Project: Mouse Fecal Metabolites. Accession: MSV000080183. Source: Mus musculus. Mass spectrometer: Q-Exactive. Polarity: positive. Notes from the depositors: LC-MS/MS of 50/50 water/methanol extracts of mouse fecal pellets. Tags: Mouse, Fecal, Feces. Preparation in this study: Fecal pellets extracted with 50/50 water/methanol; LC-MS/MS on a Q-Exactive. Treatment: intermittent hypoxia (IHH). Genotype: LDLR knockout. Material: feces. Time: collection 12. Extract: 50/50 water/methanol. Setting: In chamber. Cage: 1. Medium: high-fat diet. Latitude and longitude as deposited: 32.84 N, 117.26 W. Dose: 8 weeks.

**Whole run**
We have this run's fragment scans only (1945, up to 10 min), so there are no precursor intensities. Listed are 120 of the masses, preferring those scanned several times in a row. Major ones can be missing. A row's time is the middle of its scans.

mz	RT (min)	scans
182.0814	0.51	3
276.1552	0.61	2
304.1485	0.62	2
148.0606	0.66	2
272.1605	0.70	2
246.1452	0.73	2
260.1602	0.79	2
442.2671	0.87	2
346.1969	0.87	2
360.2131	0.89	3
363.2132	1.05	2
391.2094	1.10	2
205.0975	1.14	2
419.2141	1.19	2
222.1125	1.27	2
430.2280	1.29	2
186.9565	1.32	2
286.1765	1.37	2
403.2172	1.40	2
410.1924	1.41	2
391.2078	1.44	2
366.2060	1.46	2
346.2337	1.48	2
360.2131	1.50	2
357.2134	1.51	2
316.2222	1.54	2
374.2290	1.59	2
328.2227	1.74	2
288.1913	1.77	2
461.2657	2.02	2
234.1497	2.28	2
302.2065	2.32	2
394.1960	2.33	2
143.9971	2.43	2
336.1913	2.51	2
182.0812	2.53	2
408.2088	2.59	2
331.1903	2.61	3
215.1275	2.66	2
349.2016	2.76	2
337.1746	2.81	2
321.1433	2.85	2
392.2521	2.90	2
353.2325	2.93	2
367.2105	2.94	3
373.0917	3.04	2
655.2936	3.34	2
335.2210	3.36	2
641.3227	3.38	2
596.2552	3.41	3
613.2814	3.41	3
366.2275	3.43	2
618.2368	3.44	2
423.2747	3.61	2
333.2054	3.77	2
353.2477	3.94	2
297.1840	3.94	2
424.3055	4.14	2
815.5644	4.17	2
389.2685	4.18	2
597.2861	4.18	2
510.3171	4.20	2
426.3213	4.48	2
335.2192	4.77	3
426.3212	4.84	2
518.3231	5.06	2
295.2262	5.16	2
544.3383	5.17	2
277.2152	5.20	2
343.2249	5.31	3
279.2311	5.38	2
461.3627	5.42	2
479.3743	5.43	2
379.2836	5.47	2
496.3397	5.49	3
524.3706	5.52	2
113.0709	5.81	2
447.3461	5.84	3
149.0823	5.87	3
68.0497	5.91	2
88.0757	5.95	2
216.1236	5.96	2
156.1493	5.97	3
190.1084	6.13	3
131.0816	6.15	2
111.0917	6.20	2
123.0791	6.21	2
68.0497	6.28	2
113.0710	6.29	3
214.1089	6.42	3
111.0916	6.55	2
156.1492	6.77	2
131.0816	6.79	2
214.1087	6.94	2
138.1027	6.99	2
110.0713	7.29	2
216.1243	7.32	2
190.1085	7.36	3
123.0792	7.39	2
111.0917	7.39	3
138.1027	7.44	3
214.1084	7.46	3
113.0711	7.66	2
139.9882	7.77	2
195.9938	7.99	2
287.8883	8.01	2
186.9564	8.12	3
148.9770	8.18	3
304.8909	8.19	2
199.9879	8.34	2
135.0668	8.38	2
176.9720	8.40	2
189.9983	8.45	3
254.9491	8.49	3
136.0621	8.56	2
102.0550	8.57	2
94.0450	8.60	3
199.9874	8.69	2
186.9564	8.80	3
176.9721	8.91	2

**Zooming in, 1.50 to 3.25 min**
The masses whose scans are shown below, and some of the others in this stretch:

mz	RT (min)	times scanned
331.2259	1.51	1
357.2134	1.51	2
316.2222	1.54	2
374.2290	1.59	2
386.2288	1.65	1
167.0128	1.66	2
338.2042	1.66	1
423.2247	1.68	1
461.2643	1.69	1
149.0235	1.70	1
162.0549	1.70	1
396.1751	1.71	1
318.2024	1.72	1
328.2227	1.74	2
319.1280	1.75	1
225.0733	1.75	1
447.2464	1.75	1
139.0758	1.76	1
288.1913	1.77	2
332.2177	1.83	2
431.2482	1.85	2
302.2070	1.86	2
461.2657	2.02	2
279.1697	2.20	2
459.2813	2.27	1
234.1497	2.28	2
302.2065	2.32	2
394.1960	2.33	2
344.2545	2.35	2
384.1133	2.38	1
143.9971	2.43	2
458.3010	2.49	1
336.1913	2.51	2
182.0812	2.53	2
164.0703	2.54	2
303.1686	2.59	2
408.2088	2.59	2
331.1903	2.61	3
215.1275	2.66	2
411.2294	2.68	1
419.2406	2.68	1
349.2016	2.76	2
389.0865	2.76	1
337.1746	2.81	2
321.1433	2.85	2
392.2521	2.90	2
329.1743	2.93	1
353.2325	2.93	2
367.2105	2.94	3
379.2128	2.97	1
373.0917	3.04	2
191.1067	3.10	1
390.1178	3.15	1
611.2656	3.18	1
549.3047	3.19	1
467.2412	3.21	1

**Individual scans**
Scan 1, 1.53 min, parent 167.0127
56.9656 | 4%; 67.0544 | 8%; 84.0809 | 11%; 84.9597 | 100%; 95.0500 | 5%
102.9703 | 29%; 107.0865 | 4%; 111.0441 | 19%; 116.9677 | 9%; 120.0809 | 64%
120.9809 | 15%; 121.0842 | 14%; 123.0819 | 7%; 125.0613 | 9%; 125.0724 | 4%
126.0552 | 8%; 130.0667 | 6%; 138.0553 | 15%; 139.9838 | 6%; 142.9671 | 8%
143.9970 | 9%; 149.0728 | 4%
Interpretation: Likely calcium adduct ion: CaC5H7N2O2+.

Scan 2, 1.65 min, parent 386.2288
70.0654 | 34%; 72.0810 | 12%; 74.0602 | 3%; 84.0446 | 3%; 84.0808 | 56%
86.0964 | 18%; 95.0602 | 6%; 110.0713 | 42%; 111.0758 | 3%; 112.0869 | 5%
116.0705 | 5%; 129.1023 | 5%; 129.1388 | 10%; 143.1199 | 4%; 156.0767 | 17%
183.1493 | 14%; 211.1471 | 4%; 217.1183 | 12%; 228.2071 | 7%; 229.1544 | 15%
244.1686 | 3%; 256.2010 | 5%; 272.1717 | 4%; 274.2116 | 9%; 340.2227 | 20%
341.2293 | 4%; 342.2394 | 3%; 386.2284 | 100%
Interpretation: Tentative composition C18H32N3O6+.
Assigned peaks: 70.0654: C4H8N+ | 72.0810: C4H10N+ | 74.0602: C3H8NO+ | 84.0446: C4H6NO+ | 84.0808: C5H10N+ | 86.0964: C5H12N+ | 95.0602: C5H7N2+ | 110.0713: C5H8N3+ | 112.0869: C5H10N3+ | 116.0705: C5H10NO2+ | 129.1023: C6H13N2O+ | 129.1388: C7H17N2+ | 156.0767: C6H10N3O2+ | 183.1493: C10H19N2O+ | 211.1471: C16H19+ | 217.1183: C9H17N2O4+ (loss of C9H15NO2) | 228.2071: C12H26N3O+ (loss of C6H6O5) | 229.1544: C11H21N2O3+ (loss of C7H11NO3) | 244.1686: C16H22NO+ | 256.2010: C13H26N3O2+ (loss of C5H6O4) | 274.2116: C13H28N3O3+ (loss of C5H4O3) | 340.2227: C17H30N3O4+ (loss of CH2O2) | 342.2394: C17H32N3O4+ (loss of CO2) | 386.2284: C18H32N3O6+ (precursor)

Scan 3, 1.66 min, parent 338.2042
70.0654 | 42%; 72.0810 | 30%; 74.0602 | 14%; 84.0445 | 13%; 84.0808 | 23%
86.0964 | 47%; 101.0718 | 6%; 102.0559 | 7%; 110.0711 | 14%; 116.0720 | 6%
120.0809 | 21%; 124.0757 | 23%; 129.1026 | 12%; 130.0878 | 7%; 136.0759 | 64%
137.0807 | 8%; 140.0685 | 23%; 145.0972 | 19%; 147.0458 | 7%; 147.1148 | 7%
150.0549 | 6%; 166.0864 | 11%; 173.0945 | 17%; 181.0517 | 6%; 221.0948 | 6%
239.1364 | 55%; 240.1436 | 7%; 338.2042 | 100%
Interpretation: Tentative composition C15H29N3NaO4+.
Candidates for C15H29N3O4 [M+Na]+, with the chance of each: CC(C)C(N)C(=O)NC(C(=O)NC(C(=O)O)C(C)C)C(C)C: 0.39 | none of these: 0.61
Assigned peaks: 70.0654: C4H8N+ | 72.0810: C4H10N+ | 74.0602: C3H8NO+ | 84.0445: C4H6NO+ | 84.0808: C5H10N+ | 86.0964: C5H12N+ | 101.0718: C4H9N2O+ | 102.0559: C4H8NO2+ | 110.0711: C5H8N3+ | 120.0809: C8H10N+ | 124.0757: C7H10NO+ | 129.1026: C6H13N2O+ | 136.0759: C8H10NO+ | 140.0685: C5H11NNaO2+ (loss of C10H18N2O2) | 145.0972: C6H13N2O2+ (loss of C9H16NNaO2) | 150.0549: C8H8NO2+ | 166.0864: C9H12NO2+ | 173.0945: C10H14NaO+ (loss of C5H15N3O3) | 239.1364: C10H20N2NaO3+ (loss of C5H9NO) | 338.2042: C15H29N3NaO4+ (precursor)

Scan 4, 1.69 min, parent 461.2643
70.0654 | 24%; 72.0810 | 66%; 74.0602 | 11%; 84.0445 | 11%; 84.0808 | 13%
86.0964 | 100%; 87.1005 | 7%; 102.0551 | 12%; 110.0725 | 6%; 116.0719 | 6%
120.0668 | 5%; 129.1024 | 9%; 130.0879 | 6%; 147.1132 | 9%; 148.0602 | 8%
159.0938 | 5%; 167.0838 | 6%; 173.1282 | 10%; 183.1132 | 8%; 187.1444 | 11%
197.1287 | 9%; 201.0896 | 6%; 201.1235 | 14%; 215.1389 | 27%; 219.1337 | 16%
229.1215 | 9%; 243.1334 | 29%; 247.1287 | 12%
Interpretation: Tentative composition C20H37N4O8+. This scan alone may not settle the call.
Assigned peaks: 70.0654: C4H8N+ | 72.0810: C4H10N+ | 74.0602: C3H8NO+ | 84.0445: C4H6NO+ | 84.0808: C5H10N+ | 86.0964: C5H12N+ | 102.0551: C4H8NO2+ | 116.0719: C5H10NO2+ | 120.0668: C4H10NO3+ | 129.1024: C6H13N2O+ | 147.1132: C6H15N2O2+ | 148.0602: C5H10NO4+ | 173.1282: C8H17N2O2+ | 183.1132: C9H15N2O2+ | 187.1444: C9H19N2O2+ | 197.1287: C10H17N2O2+ | 201.1235: C9H17N2O3+ | 215.1389: C10H19N2O3+ | 219.1337: C9H19N2O4+ | 229.1215: C15H17O2+ | 243.1334: C11H19N2O4+ | 247.1287: C10H19N2O5+

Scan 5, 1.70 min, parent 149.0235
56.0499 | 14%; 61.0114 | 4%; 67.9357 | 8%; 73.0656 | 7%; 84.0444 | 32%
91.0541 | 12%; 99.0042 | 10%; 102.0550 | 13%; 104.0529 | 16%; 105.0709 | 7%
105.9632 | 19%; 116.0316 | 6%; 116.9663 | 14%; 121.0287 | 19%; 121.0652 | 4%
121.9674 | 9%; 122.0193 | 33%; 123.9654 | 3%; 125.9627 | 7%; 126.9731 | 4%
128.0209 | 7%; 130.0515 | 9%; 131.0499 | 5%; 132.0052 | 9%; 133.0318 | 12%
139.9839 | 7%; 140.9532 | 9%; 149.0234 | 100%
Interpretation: Tentative composition C8H5O3+. Much of the strong signal is not assigned to this ion.

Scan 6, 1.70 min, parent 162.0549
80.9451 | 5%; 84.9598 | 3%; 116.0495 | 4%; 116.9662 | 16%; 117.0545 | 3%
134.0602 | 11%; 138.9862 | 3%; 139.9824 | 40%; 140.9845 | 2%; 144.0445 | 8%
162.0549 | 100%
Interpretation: Likely formula C9H7NO2 ([M+H]+, ion C9H8NO2+).

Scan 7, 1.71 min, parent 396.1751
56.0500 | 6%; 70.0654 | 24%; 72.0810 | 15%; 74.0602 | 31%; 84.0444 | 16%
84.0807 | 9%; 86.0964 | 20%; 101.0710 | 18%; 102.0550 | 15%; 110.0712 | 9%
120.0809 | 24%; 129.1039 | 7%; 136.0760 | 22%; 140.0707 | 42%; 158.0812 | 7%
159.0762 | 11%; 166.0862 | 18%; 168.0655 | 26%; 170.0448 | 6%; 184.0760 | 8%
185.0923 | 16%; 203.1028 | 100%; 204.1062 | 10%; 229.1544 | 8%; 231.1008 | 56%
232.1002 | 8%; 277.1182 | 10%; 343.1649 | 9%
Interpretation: Tentatively Thr-Glu-Phe, CC(O)C(N)C(=O)NC(CCC(=O)O)C(=O)NC(Cc1ccccc1)C(=O)O or a related isomer (C18H25N3O7, [M+H]+).
Assigned peaks: 56.0500: C3H6N+ | 70.0654: C4H8N+ | 72.0810: C4H10N+ | 74.0602: C3H8NO+ | 84.0444: C4H6NO+ | 84.0807: C5H10N+ | 86.0964: C5H12N+ | 101.0710: C4H9N2O+ | 102.0550: C4H8NO2+ | 110.0712: C5H8N3+ | 120.0809: C8H10N+ | 136.0760: C8H10NO+ | 140.0707: C7H10NO2+ | 158.0812: C7H12NO3+ | 159.0762: C6H11N2O3+ | 166.0862: C9H12NO2+ | 168.0655: C8H10NO3+ | 170.0448: C7H8NO4+ | 184.0760: C12H10NO+ | 185.0923: C8H13N2O3+ | 203.1028: C8H15N2O4+ (loss of C10H11NO3) | 229.1544: C11H21N2O3+ (loss of C7H5NO4) | 231.1008: C14H15O3+ (loss of C4H11N3O4) | 277.1182: C14H17N2O4+ (loss of C4H9NO3)

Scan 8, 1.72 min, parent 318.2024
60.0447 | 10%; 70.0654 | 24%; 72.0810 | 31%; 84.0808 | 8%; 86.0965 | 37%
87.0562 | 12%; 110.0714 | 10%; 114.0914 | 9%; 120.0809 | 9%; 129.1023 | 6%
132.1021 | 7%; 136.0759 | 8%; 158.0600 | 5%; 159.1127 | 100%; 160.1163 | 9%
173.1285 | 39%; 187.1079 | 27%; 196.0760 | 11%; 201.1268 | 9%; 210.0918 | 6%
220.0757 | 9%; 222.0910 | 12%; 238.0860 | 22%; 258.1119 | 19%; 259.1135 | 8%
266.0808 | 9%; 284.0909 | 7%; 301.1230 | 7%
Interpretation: Likely formula C14H27N3O5 ([M+H]+, ion C14H28N3O5+). Class: Carboxylic acids and derivatives.
Candidates for C14H27N3O5 [M+H]+, with the chance of each: Ser-Val-Ile, CCC(C)C(NC(=O)C(NC(=O)C(N)CO)C(C)C)C(=O)O: 0.20 | Ser-Val-Leu, CC(C)CC(NC(=O)C(NC(=O)C(N)CO)C(C)C)C(=O)O: 0.15 | Ser-Leu-Val, CC(C)CC(NC(=O)C(N)CO)C(=O)NC(C(=O)O)C(C)C: 0.07 | none of these: 0.58
Assigned peaks: 60.0447: C2H6NO+ | 70.0654: C4H8N+ | 72.0810: C4H10N+ | 84.0808: C5H10N+ | 86.0965: C5H12N+ | 87.0562: C3H7N2O+ | 110.0714: C5H8N3+ | 114.0914: C6H12NO+ | 120.0809: C8H10N+ | 129.1023: C6H13N2O+ (loss of C8H15NO4) | 132.1021: C6H14NO2+ (loss of C8H14N2O3) | 136.0759: C8H10NO+ | 158.0600: C10H8NO+ | 159.1127: C7H15N2O2+ (loss of C7H13NO3) | 173.1285: C8H17N2O2+ (loss of C6H11NO3) | 187.1079: C8H15N2O3+ (loss of C6H13NO2)

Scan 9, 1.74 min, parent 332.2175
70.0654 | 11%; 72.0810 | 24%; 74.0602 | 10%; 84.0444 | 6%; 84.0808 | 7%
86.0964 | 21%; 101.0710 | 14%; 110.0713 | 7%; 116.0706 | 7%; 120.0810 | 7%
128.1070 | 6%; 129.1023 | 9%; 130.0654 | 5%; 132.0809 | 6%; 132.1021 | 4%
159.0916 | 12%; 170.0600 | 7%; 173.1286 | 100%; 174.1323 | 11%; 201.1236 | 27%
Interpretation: Likely formula C15H29N3O5 ([M+H]+, ion C15H30N3O5+).
Candidates for C15H29N3O5 [M+H]+, with the chance of each: Thr-Val-Leu, CC(C)CC(NC(=O)C(NC(=O)C(N)C(C)O)C(C)C)C(=O)O: 0.20 | Thr-Val-Ile, CCC(C)C(NC(=O)C(NC(=O)C(N)C(C)O)C(C)C)C(=O)O: 0.14 | none of these: 0.66
Assigned peaks: 70.0654: C4H8N+ | 72.0810: C4H10N+ | 74.0602: C3H8NO+ | 84.0444: C4H6NO+ | 84.0808: C5H10N+ | 86.0964: C5H12N+ | 101.0710: C4H9N2O+ | 110.0713: C5H8N3+ | 116.0706: C5H10NO2+ | 120.0810: C8H10N+ | 128.1070: C7H14NO+ | 129.1023: C6H13N2O+ | 130.0654: C9H8N+ | 132.0809: C9H10N+ | 132.1021: C6H14NO2+ | 159.0916: C10H11N2+ | 170.0600: C11H8NO+ | 173.1286: C8H17N2O2+ (loss of C7H13NO3) | 201.1236: C9H17N2O3+ (loss of C6H13NO2)

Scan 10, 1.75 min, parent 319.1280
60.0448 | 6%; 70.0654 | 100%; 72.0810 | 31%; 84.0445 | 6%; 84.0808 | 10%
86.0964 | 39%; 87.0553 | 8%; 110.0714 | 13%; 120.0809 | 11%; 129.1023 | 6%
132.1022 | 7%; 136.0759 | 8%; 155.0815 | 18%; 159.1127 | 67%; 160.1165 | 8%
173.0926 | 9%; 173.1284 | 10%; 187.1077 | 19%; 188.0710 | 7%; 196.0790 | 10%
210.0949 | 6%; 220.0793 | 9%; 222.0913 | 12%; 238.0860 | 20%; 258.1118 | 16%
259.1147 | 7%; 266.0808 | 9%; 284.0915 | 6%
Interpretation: Fragments with one fitting formula: 120.0809 C8H10N+, 87.0553 C3H7N2O+, 86.0964 C5H12N+, 84.0808 C5H10N+, 84.0445 C4H6NO+, 72.0810 C4H10N+, 70.0654 C4H8N+, 60.0448 C2H6NO+. Possible markers: 86.0964 (leucine or isoleucine immonium), 70.0654 (proline immonium). Tentative formulas, best first: C16H19N2O5+ 0.42. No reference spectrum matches.

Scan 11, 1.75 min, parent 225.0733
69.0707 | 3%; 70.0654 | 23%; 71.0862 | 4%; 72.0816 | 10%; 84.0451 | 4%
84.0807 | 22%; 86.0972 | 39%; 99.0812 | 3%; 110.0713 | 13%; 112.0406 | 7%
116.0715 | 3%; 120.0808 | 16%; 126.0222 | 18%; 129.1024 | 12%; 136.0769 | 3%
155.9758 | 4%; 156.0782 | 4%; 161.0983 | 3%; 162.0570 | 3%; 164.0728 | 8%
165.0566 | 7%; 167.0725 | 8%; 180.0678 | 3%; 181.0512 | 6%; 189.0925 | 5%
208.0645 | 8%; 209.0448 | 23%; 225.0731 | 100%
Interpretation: Fragments with one fitting formula: 120.0808 C8H10N+, 99.0812 C6H11O+, 71.0862 C5H11+, 70.0654 C4H8N+, 69.0707 C5H9+. Possible markers: 120.0808 (phenylalanine immonium), 70.0654 (proline immonium). No formula scored well. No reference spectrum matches.

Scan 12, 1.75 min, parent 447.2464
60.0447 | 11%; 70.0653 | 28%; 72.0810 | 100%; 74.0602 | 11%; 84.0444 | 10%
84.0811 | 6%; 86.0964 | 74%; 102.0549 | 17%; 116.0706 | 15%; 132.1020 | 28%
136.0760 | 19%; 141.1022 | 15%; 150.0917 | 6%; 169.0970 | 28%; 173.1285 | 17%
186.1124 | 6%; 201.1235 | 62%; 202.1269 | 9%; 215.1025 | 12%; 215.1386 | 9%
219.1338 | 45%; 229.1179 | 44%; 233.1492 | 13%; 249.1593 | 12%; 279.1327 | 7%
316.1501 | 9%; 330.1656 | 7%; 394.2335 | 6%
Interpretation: Tentative composition C19H35N4O8+.
Assigned peaks: 60.0447: C2H6NO+ | 70.0653: C4H8N+ | 72.0810: C4H10N+ | 74.0602: C3H8NO+ | 84.0444: C4H6NO+ | 84.0811: C5H10N+ | 86.0964: C5H12N+ | 102.0549: C4H8NO2+ | 116.0706: C5H10NO2+ | 132.1020: C6H14NO2+ | 136.0760: C8H10NO+ | 141.1022: C7H13N2O+ | 150.0917: C9H12NO+ | 169.0970: C8H13N2O2+ | 173.1285: C8H17N2O2+ | 186.1124: C9H16NO3+ | 201.1235: C9H17N2O3+ | 215.1025: C9H15N2O4+ | 215.1386: C10H19N2O3+ | 219.1338: C9H19N2O4+ | 229.1179: C10H17N2O4+ | 233.1492: C10H21N2O4+ | 249.1593: C14H21N2O2+ (loss of C5H14N2O6) | 316.1501: C13H22N3O6+ (loss of C6H13NO2) | 330.1656: C14H24N3O6+ (loss of C5H11NO2)

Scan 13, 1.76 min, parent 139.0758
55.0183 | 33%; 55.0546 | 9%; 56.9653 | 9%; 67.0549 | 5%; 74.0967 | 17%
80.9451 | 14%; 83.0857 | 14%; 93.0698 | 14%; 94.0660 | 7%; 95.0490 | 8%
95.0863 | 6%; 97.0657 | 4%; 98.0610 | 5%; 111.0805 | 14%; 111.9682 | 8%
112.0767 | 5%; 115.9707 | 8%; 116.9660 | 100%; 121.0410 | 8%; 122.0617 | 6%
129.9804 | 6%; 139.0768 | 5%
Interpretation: The ion is C8H11O2+. Much of the strong signal is not assigned to this ion.

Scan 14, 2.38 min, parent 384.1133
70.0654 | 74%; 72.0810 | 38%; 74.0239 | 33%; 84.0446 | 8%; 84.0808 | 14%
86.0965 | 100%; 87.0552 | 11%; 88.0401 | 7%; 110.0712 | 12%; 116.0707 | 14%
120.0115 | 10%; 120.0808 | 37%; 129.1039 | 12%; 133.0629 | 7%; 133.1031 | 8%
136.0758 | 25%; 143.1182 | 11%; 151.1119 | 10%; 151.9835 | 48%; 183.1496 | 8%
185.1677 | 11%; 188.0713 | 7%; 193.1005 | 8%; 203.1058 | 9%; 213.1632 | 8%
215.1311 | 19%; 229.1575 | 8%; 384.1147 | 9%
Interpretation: Fragments with one fitting formula: 120.0808 C8H10N+, 116.0707 C5H10NO2+, 88.0401 C3H6NO2+, 87.0552 C3H7N2O+, 86.0965 C5H12N+, 84.0808 C5H10N+, 84.0446 C4H6NO+, 74.0239 C2H4NO2+, 72.0810 C4H10N+, 70.0654 C4H8N+. Possible markers: 120.0808 (phenylalanine immonium), 86.0965 (leucine or isoleucine immonium), 70.0654 (proline immonium). No formula scored well. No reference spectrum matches.

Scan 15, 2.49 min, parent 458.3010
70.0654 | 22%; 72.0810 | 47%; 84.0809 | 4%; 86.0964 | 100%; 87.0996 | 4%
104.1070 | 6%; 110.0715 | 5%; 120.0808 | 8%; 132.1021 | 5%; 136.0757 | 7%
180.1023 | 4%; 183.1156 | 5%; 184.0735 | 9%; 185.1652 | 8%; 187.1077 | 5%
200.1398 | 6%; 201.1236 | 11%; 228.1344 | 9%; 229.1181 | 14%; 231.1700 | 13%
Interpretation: Tentative composition C21H40N5O6+.
Assigned peaks: 70.0654: C4H8N+ | 72.0810: C4H10N+ | 84.0809: C5H10N+ | 86.0964: C5H12N+ | 104.1070: C5H14NO+ | 110.0715: C5H8N3+ | 120.0808: C8H10N+ | 132.1021: C6H14NO2+ | 136.0757: C8H10NO+ | 180.1023: C10H14NO2+ | 183.1156: C14H15+ | 185.1652: C10H21N2O+ | 187.1077: C8H15N2O3+ | 200.1398: C9H18N3O2+ | 201.1236: C9H17N2O3+ | 228.1344: C10H18N3O3+ | 229.1181: C10H17N2O4+ | 231.1700: C11H23N2O3+

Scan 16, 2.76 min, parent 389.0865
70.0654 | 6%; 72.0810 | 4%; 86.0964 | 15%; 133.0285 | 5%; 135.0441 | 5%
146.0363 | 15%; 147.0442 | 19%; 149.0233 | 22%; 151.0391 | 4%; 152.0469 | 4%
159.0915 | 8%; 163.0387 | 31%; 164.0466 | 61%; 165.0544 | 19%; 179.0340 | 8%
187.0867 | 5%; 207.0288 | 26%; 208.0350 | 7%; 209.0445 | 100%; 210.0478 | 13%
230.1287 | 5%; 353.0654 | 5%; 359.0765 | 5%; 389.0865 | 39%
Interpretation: Fragments with one fitting formula: 159.0915 C10H11N2+, 86.0964 C5H12N+, 70.0654 C4H8N+. Possible markers: 86.0964 (leucine or isoleucine immonium). No formula scored well. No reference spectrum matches.

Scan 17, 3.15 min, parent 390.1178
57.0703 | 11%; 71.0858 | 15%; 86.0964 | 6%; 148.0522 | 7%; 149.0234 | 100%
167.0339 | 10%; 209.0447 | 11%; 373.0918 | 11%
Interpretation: Tentative composition C19H20NO8+.
Assigned peaks: 57.0703: C4H9+ | 71.0858: C5H11+ | 86.0964: C5H12N+ | 149.0234: C8H5O3+ | 167.0339: C8H7O4+ | 209.0447: C10H9O5+ (loss of C9H11NO3) | 373.0918: C19H17O8+ (loss of NH3)

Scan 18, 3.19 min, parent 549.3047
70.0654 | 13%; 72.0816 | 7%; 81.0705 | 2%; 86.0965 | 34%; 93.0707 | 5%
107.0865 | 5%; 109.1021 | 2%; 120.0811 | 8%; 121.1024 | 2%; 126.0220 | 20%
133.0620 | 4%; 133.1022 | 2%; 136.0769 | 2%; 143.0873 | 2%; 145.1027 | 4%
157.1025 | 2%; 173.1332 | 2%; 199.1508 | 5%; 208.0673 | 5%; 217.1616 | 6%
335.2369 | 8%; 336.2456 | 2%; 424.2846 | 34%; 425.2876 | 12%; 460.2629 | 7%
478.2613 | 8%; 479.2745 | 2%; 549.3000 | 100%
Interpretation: Fragments with one fitting formula: 173.1332 C13H17+, 157.1025 C12H13+, 136.0769 C8H10NO+, 133.1022 C10H13+, 121.1024 C9H13+, 120.0811 C8H10N+, 109.1021 C8H13+, 107.0865 C8H11+, 93.0707 C7H9+, 86.0965 C5H12N+, 81.0705 C6H9+, 72.0816 C4H10N+, 70.0654 C4H8N+. Possible markers: 120.0811 (phenylalanine immonium), 86.0965 (leucine or isoleucine immonium), 70.0654 (proline immonium). No formula scored well. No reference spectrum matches.

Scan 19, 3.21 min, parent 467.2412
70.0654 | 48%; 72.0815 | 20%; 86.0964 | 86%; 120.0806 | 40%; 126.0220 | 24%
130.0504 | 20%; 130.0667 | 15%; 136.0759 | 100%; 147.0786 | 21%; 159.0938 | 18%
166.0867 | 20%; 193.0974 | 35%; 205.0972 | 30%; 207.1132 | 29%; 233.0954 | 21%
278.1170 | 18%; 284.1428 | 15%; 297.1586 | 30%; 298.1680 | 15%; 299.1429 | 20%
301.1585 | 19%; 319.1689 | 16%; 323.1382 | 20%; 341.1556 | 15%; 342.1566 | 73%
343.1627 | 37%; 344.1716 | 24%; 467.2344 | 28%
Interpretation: Fragments with one fitting formula: 130.0504 C5H8NO3+, 120.0806 C8H10N+, 86.0964 C5H12N+, 72.0815 C4H10N+, 70.0654 C4H8N+. Possible markers: 120.0806 (phenylalanine immonium), 70.0654 (proline immonium). No formula scored well. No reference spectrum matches.

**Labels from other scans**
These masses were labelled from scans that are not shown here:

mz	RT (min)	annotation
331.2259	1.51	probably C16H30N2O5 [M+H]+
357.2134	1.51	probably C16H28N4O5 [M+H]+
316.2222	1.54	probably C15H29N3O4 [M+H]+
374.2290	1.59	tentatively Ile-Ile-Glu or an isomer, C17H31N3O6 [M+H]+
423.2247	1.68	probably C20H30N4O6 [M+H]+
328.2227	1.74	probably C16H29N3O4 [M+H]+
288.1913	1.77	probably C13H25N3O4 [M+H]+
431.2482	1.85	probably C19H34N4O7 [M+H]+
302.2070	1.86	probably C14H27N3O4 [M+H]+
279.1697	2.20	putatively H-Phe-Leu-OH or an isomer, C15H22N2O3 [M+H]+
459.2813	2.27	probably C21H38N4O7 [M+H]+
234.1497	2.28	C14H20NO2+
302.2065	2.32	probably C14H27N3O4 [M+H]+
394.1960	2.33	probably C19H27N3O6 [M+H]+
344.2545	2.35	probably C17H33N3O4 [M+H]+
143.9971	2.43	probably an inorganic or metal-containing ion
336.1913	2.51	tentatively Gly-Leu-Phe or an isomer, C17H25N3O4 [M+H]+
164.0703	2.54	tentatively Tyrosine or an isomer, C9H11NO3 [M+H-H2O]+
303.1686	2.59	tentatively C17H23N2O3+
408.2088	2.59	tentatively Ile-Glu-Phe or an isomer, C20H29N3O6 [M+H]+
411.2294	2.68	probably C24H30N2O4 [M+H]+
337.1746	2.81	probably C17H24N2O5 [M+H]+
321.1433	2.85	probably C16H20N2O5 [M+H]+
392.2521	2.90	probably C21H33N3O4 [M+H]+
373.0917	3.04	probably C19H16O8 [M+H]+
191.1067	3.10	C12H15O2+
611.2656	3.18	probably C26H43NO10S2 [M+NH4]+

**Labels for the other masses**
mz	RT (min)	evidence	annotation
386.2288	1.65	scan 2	tentatively C18H32N3O6+
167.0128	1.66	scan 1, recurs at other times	probably a calcium adduct ion (perhaps background, or a peak's tail)
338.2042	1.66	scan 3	tentatively C15H29N3NaO4+
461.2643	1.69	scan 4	tentatively C20H37N4O8+
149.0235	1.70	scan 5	tentatively C8H5O3+ (the spectrum may be mixed)
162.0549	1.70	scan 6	probably C9H7NO2 [M+H]+
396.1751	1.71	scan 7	tentatively Thr-Glu-Phe or an isomer, C18H25N3O7 [M+H]+
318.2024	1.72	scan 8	probably C14H27N3O5 [M+H]+
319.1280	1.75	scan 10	unassigned
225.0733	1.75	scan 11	unassigned
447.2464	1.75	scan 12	tentatively C19H35N4O8+
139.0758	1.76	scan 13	probably C8H11O2+ (the spectrum may be mixed)
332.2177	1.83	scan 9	probably C15H29N3O5 [M+H]+
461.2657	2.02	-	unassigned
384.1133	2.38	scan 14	unassigned
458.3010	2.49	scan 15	tentatively C21H40N5O6+
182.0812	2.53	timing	probably [M+H]+ of the molecule that gives 164.0703 (tentatively Tyrosine or an isomer)
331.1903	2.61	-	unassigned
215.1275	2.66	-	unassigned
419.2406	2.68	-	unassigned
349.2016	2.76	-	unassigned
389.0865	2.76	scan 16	unassigned
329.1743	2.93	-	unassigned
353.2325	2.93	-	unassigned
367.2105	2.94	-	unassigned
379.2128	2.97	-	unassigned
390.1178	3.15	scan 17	tentatively C19H20NO8+
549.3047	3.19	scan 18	unassigned
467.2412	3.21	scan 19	unassigned

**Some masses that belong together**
- At 2.54 min, 2 masses probably come from one molecule, tentatively Tyrosine or an isomer (C9H11NO3): 164.0703 [M+H-H2O]+ and 182.0812 [M+H]+.